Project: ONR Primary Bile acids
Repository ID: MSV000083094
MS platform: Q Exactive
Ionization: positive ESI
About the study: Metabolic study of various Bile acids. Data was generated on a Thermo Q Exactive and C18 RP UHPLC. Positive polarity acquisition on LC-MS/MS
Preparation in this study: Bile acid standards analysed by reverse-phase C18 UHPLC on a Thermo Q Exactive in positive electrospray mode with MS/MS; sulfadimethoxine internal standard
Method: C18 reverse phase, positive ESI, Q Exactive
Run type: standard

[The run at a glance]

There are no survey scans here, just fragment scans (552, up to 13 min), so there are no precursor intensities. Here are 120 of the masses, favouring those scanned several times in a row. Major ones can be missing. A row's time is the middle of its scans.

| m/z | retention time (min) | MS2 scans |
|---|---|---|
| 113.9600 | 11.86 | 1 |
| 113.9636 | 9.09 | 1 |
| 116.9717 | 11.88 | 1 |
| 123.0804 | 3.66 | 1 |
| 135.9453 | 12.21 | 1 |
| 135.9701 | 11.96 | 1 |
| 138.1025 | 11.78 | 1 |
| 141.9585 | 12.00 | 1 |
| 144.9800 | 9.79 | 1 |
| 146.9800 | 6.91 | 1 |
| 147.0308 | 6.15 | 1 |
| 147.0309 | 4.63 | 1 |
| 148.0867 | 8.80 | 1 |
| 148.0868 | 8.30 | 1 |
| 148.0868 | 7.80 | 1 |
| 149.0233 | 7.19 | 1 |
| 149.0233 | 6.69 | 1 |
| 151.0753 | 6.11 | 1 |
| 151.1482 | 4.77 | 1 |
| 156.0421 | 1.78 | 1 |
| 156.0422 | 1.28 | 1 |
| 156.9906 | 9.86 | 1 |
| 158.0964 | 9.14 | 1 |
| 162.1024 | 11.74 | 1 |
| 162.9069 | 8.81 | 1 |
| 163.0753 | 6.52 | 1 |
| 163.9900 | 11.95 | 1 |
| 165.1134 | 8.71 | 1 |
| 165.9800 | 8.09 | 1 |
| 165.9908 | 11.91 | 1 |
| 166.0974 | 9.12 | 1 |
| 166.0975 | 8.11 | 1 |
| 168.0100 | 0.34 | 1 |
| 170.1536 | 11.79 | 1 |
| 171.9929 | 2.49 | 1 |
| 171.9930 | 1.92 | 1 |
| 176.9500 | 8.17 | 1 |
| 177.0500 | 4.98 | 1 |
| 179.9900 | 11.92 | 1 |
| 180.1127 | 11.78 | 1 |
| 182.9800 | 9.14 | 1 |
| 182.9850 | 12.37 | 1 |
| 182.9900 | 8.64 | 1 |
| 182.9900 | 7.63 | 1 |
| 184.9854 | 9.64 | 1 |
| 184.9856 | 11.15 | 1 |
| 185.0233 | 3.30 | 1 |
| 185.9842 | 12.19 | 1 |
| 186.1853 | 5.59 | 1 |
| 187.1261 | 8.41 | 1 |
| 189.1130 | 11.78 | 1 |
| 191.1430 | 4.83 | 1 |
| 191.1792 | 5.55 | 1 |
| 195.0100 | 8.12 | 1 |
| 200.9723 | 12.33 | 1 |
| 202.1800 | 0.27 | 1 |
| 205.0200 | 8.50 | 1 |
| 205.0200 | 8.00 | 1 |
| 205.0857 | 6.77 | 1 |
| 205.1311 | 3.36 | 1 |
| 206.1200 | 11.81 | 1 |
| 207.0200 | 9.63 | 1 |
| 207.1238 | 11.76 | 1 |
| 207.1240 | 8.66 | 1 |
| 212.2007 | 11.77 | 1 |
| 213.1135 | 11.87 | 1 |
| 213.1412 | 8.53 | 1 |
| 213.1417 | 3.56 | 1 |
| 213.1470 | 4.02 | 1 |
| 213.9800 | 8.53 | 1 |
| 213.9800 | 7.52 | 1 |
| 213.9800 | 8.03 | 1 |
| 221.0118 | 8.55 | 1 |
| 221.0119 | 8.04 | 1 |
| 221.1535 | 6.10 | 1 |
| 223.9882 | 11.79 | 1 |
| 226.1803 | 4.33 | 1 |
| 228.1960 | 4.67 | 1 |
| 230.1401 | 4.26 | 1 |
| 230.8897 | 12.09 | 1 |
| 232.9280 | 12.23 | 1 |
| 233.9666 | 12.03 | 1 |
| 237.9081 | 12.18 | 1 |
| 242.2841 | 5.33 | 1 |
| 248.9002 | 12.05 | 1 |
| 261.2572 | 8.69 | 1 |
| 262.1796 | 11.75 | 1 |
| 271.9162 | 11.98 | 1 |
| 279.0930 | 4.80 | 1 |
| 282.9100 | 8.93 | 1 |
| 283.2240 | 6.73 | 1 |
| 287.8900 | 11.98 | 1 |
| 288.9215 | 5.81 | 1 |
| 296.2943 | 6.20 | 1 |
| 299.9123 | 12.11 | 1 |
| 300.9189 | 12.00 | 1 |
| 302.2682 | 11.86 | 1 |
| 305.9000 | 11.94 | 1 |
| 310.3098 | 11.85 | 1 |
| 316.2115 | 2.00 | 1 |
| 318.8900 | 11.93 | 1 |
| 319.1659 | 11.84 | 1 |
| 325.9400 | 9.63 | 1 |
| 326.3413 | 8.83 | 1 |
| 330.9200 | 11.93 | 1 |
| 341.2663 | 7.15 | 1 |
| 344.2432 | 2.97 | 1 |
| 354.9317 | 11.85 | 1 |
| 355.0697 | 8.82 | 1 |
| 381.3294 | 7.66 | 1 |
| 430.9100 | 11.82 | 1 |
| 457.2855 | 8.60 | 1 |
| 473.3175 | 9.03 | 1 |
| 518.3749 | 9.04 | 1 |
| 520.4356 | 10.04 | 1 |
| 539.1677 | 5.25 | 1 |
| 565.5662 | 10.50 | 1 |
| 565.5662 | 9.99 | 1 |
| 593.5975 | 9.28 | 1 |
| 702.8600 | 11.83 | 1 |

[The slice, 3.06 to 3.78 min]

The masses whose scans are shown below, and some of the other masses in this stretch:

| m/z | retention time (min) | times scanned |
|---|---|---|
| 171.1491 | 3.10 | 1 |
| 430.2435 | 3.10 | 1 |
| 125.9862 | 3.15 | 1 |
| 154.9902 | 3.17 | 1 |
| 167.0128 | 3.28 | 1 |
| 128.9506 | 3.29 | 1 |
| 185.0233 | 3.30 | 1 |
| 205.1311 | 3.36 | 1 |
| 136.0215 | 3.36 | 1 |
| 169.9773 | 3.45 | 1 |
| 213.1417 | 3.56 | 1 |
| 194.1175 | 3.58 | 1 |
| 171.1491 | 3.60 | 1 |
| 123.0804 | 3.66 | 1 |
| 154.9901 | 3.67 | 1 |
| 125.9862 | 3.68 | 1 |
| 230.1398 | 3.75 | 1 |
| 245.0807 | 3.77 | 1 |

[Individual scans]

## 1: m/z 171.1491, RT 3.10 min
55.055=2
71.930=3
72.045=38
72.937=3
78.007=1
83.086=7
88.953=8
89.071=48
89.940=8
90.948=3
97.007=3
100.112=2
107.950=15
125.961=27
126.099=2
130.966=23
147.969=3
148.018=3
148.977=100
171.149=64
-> Best ion formula, uncertain: C9H19N2O+. Some main peaks are unassigned, so the spectrum may be mixed.

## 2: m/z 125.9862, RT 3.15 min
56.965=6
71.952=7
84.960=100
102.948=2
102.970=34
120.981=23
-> Reads as calcium adduct ion (CaC3H4NO2+). (p = 0.65)

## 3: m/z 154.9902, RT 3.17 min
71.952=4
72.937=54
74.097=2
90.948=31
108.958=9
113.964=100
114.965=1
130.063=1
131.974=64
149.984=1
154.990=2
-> Reads as inorganic or metal-containing ion. (p = 0.80)

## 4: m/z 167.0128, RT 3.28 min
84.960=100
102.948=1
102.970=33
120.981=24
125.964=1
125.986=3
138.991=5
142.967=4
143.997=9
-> Reads as inorganic or metal-containing ion. (p = 0.80)

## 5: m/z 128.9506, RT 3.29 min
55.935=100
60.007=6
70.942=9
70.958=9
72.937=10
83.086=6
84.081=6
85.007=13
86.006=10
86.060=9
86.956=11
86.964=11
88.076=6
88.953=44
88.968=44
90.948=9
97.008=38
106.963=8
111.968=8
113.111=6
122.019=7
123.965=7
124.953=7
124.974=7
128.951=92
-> Reads as inorganic or metal-containing ion. (p = 0.80)

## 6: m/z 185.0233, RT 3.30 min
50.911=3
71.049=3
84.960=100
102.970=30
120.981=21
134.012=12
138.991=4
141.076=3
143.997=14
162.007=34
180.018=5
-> Reads as calcium adduct ion (CaC5H9N2O3+). (p = 0.93)

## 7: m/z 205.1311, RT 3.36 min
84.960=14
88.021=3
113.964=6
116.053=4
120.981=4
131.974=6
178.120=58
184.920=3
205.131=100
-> Best ion formula, uncertain: C10H18N2NaO+. (p = 0.79).
Annotated peaks:
  178.120 C9H17NNaO+ loss of HCN
  205.131 C10H18N2NaO+ precursor

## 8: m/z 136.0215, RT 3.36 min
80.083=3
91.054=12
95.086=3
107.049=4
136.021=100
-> Best ion formula, uncertain: C7H6NS+.

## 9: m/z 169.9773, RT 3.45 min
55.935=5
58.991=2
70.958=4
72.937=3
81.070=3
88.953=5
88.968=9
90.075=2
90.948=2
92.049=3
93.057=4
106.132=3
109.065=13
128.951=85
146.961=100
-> Reads as inorganic or metal-containing ion. (p = 0.80)

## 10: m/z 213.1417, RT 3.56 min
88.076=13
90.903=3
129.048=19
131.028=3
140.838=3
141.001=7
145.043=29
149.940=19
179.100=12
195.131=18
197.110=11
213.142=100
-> Neutral losses: H2O to 195.131.

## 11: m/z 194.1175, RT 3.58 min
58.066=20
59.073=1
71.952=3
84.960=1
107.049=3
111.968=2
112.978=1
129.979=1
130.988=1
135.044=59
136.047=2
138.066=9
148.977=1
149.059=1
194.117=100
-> [M]+ of C11H16NO2; best candidate, uncertain: (4-carboxyphenyl)methyl-trimethylazanium, C[N+](C)(C)Cc1ccc(C(=O)O)cc1. (p = 0.57).
Candidates for C11H16NO2 [M]+, with the chance of each:
  (4-carboxyphenyl)methyl-trimethylazanium, C[N+](C)(C)Cc1ccc(C(=O)O)cc1: 57%
  (3-carboxyphenyl)methyl-trimethylazanium, C[N+](C)(C)Cc1cccc(C(=O)O)c1: 6%
  something else: 37%
Annotated peaks:
  58.066 C3H8N+
  107.049 C7H7O+ loss of C4H9NO
  135.044 C8H7O2+ loss of C3H9N
  194.117 C11H16NO2+ precursor

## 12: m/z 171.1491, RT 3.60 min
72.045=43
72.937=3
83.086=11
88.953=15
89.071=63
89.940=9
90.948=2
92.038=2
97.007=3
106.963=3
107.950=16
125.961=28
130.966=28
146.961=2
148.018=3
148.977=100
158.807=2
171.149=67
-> Best ion formula, uncertain: C9H19N2O+.

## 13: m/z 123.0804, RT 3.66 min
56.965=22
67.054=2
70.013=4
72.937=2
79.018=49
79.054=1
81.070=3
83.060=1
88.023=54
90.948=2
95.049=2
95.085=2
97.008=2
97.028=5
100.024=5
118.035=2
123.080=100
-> Ion C8H11O+, likely [M+H]+ of C8H10O; structure open.

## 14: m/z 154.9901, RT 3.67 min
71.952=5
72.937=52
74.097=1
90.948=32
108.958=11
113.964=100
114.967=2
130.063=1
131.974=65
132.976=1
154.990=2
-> Reads as inorganic or metal-containing ion. (p = 0.80)

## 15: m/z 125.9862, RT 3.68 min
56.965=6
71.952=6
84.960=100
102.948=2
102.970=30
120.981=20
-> Reads as calcium adduct ion (CaC3H4NO2+). (p = 0.65)

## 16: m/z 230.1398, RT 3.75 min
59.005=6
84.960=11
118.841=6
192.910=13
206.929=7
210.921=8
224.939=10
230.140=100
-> Reads as inorganic or metal-containing ion. This scan alone may not settle the call. (p = 0.78)

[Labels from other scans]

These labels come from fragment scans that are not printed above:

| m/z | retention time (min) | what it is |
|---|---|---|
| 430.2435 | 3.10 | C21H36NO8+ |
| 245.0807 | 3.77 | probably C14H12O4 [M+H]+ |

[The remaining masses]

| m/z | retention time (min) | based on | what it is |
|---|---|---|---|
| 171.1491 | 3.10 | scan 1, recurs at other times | tentatively C9H19N2O+ (the spectrum may be mixed) (perhaps background, or a peak's tail) |
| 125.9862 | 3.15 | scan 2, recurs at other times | probably a calcium adduct ion (perhaps background, or a peak's tail) |
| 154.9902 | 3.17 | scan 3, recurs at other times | probably an inorganic or metal-containing ion (perhaps background, or a peak's tail) |
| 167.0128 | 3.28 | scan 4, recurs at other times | probably an inorganic or metal-containing ion (perhaps background, or a peak's tail) |
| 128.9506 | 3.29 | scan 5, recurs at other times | probably an inorganic or metal-containing ion (perhaps background, or a peak's tail) |
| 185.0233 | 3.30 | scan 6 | probably a calcium adduct ion |
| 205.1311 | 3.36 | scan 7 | tentatively C10H18N2NaO+ |
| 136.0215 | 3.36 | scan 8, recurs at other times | tentatively C7H6NS+ (perhaps background, or a peak's tail) |
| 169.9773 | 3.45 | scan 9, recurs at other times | probably an inorganic or metal-containing ion (perhaps background, or a peak's tail) |
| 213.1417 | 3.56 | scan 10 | unknown |
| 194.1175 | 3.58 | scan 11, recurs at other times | tentatively (4-carboxyphenyl)methyl-trimethylazanium, C11H16NO2 [M]+, usually a lab contaminant (perhaps background, or a peak's tail) |
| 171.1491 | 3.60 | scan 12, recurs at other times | tentatively C9H19N2O+ (perhaps background, or a peak's tail) |
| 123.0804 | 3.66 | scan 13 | probably C8H10O [M+H]+ |
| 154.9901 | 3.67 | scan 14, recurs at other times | probably an inorganic or metal-containing ion (perhaps background, or a peak's tail) |
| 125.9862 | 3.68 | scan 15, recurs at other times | probably a calcium adduct ion (perhaps background, or a peak's tail) |
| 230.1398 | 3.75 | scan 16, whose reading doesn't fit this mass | unknown |